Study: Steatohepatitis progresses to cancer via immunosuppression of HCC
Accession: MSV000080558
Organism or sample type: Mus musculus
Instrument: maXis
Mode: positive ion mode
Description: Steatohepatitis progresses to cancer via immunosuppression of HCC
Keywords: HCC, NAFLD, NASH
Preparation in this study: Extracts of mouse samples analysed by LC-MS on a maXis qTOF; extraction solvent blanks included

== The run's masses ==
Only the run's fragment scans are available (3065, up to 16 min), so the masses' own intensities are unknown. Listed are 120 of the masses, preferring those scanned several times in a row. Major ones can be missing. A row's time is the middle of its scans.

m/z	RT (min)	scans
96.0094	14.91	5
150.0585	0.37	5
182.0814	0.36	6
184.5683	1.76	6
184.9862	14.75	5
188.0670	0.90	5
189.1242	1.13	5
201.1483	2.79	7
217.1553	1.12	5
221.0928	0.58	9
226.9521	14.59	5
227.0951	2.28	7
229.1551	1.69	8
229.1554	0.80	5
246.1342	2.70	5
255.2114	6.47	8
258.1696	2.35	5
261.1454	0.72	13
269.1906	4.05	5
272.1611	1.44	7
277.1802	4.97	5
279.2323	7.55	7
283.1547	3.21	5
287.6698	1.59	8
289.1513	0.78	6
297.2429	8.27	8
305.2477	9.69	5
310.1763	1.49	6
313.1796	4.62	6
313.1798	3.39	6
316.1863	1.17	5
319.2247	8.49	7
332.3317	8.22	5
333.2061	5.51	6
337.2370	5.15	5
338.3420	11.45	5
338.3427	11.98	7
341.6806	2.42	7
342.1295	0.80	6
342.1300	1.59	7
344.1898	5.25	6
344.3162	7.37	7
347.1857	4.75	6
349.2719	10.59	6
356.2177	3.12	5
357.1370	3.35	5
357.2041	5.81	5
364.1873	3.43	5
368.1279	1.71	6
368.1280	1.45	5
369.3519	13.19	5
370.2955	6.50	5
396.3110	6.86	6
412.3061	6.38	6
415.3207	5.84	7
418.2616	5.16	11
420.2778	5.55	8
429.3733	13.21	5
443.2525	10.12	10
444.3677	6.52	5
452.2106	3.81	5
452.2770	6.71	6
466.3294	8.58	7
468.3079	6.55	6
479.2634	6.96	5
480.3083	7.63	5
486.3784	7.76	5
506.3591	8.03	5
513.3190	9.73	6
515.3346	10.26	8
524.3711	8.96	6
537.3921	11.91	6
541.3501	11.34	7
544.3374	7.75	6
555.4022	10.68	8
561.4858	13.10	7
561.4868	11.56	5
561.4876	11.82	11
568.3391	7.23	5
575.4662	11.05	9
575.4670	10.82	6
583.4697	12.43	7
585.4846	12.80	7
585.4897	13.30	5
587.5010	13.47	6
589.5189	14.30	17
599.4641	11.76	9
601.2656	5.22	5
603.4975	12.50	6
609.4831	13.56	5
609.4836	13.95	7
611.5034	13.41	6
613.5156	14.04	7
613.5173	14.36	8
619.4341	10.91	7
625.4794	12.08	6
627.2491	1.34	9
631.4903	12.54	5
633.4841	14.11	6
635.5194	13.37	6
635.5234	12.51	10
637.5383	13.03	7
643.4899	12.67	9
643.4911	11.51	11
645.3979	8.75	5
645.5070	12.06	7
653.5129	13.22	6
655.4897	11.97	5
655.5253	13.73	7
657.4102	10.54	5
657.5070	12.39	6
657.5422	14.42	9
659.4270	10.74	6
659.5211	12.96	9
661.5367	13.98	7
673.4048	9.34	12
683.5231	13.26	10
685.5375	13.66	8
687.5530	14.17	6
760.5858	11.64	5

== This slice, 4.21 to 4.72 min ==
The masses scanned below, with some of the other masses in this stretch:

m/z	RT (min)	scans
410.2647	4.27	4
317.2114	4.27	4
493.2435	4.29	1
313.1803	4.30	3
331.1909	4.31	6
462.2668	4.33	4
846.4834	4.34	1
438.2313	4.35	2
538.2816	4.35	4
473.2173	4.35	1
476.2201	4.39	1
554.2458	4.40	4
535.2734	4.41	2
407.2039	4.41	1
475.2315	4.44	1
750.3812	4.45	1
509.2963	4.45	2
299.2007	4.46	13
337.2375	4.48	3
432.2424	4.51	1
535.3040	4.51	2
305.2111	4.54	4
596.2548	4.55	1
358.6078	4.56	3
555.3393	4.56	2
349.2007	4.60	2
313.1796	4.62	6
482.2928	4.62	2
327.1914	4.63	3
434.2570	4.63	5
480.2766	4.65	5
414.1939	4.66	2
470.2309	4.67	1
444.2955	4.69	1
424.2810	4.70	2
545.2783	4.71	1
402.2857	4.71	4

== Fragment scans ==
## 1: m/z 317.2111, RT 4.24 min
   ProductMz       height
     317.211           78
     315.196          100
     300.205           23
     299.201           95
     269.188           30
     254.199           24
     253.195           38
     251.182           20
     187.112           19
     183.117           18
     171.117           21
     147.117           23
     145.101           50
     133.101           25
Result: Losses from the precursor: H2O to 299.201, CH2O2 + H2O to 253.195. Ion formula C20H29O3+; adduct and structure open.

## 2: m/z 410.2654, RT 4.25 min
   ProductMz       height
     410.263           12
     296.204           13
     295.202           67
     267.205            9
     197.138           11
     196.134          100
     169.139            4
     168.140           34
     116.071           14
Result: Assigned ions: 295.202 C16H27N2O3+, 196.134 C11H18NO2+, 116.071 C5H10NO2+. Likely formula C21H35N3O5 ([M+H]+, ion C21H36N3O5+). Estimated probability 0.97. Likely class: Carboxylic acids and derivatives.

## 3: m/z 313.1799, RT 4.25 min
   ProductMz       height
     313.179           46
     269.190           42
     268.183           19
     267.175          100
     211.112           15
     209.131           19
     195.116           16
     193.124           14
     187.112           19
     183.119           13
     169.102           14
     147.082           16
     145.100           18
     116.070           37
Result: Fragment formulas: 269.190 C19H25O+, 267.175 C19H23O+, 187.112 C13H15O+, 145.100 C11H13+. Ion formula C20H25O3+; adduct and structure open. Estimated probability 0.99.

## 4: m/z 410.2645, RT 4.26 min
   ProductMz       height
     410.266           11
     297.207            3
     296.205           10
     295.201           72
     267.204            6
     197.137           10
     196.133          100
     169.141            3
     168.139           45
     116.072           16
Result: Fragment formulas: 295.201 C16H27N2O3+, 196.133 C11H18NO2+, 168.139 C10H18NO+. Likely formula C21H35N3O5 ([M+H]+, ion C21H36N3O5+). Estimated probability 0.98. Likely class: Carboxylic acids and derivatives.

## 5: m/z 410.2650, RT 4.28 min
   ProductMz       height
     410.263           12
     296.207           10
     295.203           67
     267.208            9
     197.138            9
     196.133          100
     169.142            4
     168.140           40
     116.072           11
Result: Assigned ions: 295.203 C16H27N2O3+, 196.133 C11H18NO2+. Likely formula C21H35N3O5 ([M+H]+, ion C21H36N3O5+). Estimated probability 0.97. Likely class: Carboxylic acids and derivatives.

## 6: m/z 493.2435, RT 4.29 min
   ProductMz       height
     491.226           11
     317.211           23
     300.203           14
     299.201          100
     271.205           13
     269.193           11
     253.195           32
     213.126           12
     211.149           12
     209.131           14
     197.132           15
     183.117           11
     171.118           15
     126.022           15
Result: Fragment formulas: 317.211 C20H29O3+, 299.201 C20H27O2+, 253.195 C19H25+. Ion formula C26H37O9+; adduct and structure open. Estimated probability 0.91.

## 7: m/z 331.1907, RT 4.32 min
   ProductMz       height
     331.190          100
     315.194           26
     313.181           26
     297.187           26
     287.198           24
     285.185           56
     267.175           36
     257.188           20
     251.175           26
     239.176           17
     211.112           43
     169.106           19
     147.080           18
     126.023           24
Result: Losses from the precursor: H2O to 313.181, CH2O2 to 285.185, CH2O2 + H2O to 267.175. Fragments: 285.185 C19H25O2+, 211.112 C15H15O+. Likely formula C20H26O4 ([M+H]+, ion C20H27O4+).

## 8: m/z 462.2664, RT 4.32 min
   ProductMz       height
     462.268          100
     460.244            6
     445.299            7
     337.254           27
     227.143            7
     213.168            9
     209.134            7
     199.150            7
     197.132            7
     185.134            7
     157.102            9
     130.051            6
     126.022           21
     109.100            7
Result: Ion formula C26H40NO4S+; adduct and structure open. Estimated probability 0.98.

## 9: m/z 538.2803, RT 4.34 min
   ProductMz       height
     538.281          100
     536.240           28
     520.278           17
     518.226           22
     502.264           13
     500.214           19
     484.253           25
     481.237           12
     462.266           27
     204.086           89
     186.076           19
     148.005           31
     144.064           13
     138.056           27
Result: Peaks explained: 204.086 C8H14NO5+, 148.005 C2H7NNaO3S+. Likely Taurocholic acid, CC(CCC(=O)NCCS(=O)(=O)O)C1CCC2C3C(O)CC4CC(O)CCC4(C)C3CC(O)C12C or a close isomer (C26H45NO7S, [M+Na]+). Estimated probability 0.70. Likely class: Steroids and steroid derivatives.

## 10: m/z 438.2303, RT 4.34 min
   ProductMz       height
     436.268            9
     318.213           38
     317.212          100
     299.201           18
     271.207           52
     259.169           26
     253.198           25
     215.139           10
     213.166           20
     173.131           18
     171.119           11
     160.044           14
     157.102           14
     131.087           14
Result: Low-mass fragments fit 157.102 C12H13+. No formula scored well. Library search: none.

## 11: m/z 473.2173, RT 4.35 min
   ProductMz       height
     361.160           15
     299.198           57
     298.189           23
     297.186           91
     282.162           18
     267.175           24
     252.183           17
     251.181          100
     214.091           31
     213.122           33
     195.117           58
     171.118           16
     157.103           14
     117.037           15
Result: Losses from the precursor: C6H8O6 to 297.186. No formula scored well. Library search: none.

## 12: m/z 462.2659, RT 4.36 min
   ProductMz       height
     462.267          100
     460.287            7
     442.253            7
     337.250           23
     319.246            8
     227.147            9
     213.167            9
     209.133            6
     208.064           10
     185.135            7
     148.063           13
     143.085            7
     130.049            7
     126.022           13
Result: Ion formula C26H40NO4S+; adduct and structure open. A better scan would help confirm this. Estimated probability 0.96.

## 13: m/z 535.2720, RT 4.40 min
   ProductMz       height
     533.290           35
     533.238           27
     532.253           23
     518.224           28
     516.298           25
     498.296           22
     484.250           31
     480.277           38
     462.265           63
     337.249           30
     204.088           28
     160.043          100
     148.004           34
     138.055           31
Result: No formula scored well. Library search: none.

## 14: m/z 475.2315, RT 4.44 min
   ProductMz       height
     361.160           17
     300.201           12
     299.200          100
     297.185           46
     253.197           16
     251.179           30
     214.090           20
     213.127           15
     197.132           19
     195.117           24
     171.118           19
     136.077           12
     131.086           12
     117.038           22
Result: Assigned ions: 299.200 C20H27O2+, 297.185 C20H25O2+, 251.179 C19H23+, 195.117 C15H15+. Ion formula C26H35O8+; adduct and structure open. Estimated probability 0.94.

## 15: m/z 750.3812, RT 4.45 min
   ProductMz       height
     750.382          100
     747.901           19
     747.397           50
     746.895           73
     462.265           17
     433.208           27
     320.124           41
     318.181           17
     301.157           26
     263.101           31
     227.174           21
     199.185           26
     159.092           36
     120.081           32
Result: Low-mass fragments fit 120.081 C8H10N+. Commonly read as 120.081 (phenylalanine immonium), though other structures fit. No formula scored well. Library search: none.

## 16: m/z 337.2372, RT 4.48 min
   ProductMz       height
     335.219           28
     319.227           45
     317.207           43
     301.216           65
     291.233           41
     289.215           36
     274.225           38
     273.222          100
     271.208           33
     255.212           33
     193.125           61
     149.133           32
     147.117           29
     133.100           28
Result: Assigned product ions: 319.227 C20H31O3+, 301.216 C20H29O2+, 291.233 C19H31O2+, 289.215 C19H29O2+, 273.222 C19H29O+, 255.212 C19H27+. Ion formula C20H33O4+; adduct and structure open. Estimated probability 1.00.

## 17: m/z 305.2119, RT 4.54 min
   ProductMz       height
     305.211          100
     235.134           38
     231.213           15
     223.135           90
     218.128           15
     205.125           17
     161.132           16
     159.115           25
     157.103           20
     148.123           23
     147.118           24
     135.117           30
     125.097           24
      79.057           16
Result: Losses from the precursor: C2H2O3 to 231.213. Peaks explained: 235.134 C14H19O3+, 161.132 C12H17+, 135.117 C10H15+, 125.097 C8H13O+. Tentative composition C19H29O3+.

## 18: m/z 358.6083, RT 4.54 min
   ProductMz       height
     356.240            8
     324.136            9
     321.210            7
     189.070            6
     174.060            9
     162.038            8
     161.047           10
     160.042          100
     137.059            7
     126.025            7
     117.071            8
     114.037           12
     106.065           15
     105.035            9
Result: Low-mass fragments fit 117.071 C9H9+, 106.065 C7H8N+. No formula scored well. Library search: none.

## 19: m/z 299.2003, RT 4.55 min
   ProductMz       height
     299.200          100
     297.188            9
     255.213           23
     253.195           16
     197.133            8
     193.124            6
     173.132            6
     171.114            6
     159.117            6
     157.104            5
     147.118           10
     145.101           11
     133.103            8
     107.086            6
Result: Losses from the precursor: CH2O2 to 253.195. Peaks explained: 253.195 C19H25+, 197.133 C15H17+, 145.101 C11H13+. Ion formula C20H27O2+; adduct and structure open.

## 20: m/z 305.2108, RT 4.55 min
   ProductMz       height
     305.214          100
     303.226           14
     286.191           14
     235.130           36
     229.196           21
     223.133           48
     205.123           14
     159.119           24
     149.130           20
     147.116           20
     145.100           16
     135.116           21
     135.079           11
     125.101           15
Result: Low-mass fragments fit 147.116 C11H15+, 145.100 C11H13+. No formula scored well. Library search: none.

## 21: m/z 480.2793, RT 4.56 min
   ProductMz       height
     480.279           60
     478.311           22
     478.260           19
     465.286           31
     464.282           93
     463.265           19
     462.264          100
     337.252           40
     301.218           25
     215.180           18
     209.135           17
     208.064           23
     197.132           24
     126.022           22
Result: Peaks explained: 337.252 C24H33O+, 301.218 C20H29O2+, 208.064 C7H14NO4S+, 197.132 C15H17+. Tentative composition C26H42NO5S+.

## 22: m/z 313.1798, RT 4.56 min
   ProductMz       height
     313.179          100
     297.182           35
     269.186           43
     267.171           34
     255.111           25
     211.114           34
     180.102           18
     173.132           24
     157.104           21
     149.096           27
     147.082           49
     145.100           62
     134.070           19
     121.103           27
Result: Assigned product ions: 173.132 C13H17+, 149.096 C10H13O+. Ion formula C20H25O3+; adduct and structure open.

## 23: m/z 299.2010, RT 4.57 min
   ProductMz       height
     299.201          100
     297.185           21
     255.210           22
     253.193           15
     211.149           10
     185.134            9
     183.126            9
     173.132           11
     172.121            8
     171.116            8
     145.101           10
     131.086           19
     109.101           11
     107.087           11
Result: Losses from the precursor: CO2 to 255.210. Ion formula C20H27O2+; adduct and structure open.

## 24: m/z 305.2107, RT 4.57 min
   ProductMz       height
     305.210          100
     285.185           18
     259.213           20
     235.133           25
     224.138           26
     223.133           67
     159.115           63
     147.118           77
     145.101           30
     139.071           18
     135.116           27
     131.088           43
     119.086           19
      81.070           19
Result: Fragment formulas: 223.133 C13H19O3+, 147.118 C11H15+, 145.101 C11H13+. Ion formula C19H29O3+; adduct and structure open.

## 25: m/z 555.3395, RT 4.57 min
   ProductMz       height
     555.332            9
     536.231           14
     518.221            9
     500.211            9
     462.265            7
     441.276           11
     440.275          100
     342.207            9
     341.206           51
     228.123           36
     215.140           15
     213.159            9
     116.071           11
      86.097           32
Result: Peaks explained: 440.275 C22H38N3O6+, 341.206 C17H29N2O5+, 228.123 C11H18NO4+. Likely formula C27H46N4O8 ([M+H]+, ion C27H47N4O8+). Estimated probability 0.93. Likely class: Carboxylic acids and derivatives.

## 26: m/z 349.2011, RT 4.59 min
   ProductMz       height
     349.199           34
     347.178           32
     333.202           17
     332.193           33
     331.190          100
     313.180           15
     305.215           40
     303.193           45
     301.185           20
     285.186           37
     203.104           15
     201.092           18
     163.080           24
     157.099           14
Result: Losses from the precursor: H2O to 331.190, 2 H2O to 313.180, CH2O2 + H2O to 285.186. Peaks explained: 331.190 C20H27O4+, 285.186 C19H25O2+, 201.092 C13H13O2+. Likely formula C20H28O5 ([M+H]+, ion C20H29O5+).

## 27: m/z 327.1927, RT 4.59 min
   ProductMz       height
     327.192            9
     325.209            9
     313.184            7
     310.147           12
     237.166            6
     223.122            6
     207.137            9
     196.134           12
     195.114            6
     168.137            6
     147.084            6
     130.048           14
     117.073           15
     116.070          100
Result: Tentative composition C16H27N2O5+. A better scan would help confirm this. Estimated probability 0.62.

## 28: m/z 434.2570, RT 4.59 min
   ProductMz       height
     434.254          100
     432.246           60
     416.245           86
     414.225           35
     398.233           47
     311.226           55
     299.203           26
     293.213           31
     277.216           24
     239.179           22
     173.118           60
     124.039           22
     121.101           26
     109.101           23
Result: Low-mass fragments fit 173.118 C9H17O3+, 121.101 C9H13+, 109.101 C8H13+. No formula scored well. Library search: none.

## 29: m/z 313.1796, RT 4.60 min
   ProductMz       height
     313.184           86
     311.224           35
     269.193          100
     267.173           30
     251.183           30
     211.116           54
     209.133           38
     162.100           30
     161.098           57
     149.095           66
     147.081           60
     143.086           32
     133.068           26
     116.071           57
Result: Losses from the precursor: CH2O2 to 267.173. Low-mass fragments fit 143.086 C11H11+. No formula scored well. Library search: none.

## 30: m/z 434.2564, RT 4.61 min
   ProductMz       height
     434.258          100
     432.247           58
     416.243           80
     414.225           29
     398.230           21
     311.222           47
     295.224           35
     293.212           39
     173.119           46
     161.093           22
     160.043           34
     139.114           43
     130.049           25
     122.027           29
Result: No formula scored well. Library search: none.

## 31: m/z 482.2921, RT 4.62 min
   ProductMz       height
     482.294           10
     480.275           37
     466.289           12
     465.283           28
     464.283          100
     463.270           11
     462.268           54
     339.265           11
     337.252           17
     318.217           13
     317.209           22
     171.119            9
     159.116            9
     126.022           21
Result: Losses from the precursor: H2O to 464.283. No formula scored well. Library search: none.

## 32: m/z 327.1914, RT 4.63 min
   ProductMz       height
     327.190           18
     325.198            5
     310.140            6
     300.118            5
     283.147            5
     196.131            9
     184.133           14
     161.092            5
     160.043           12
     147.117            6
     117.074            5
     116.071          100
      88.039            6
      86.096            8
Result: Tentative composition C19H28NaO3+. Another ion of the same compound would help confirm this. Much of the strong signal is not assigned to this ion.

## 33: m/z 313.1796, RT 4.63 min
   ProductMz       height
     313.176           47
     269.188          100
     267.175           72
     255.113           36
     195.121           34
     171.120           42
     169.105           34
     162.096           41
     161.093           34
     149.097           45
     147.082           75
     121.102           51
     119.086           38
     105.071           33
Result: Losses from the precursor: CH2O2 to 267.175. Ion formula C20H25O3+; adduct and structure open.

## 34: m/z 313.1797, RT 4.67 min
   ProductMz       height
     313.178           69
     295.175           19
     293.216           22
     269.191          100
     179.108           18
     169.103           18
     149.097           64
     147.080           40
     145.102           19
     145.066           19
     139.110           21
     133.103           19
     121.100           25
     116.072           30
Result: Losses from the precursor: CO2 to 269.191. Low-mass fragments fit 149.097 C10H13O+, 145.102 C11H13+. No formula scored well. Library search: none.

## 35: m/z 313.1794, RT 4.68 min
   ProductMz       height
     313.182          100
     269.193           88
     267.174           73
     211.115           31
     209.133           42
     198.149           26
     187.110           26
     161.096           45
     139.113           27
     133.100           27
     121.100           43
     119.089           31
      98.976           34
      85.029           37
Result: Losses from the precursor: CH2O2 to 267.174. Fragment formulas: 267.174 C19H23O+, 161.096 C11H13O+. Ion formula C20H25O3+; adduct and structure open.

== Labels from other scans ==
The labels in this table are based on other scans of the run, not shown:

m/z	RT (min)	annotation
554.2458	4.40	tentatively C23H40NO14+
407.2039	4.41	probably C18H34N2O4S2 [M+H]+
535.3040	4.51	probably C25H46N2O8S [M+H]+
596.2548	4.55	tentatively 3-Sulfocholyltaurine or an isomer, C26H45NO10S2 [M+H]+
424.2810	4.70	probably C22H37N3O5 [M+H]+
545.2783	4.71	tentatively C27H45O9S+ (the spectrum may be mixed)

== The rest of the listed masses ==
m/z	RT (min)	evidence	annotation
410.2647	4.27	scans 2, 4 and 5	probably C21H35N3O5 [M+H]+
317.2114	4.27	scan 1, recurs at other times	probably C20H29O3+ (perhaps background, or a peak's tail)
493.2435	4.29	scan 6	C26H37O9+
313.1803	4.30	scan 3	C20H25O3+
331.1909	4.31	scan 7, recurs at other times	probably C20H26O4 [M+H]+ (perhaps background, or a peak's tail)
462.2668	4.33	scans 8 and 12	C26H40NO4S+
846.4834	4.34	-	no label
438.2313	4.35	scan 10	no label
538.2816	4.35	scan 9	likely Taurocholic acid or an isomer, C26H45NO7S [M+Na]+
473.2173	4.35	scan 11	no label
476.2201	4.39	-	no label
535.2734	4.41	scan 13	no label
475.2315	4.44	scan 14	C26H35O8+
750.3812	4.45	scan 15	no label
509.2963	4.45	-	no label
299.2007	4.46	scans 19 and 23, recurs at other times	probably C20H27O2+ (perhaps background, or a peak's tail)
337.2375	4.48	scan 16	C20H33O4+
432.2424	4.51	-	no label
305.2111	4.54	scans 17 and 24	tentatively C19H29O3+
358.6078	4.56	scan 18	no label
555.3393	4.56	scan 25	probably C27H46N4O8 [M+H]+
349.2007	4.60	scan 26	probably C20H28O5 [M+H]+
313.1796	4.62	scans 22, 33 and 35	probably C20H25O3+
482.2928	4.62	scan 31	no label
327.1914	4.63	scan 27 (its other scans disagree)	tentatively C16H27N2O5+
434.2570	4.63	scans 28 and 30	no label
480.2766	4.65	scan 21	tentatively C26H42NO5S+
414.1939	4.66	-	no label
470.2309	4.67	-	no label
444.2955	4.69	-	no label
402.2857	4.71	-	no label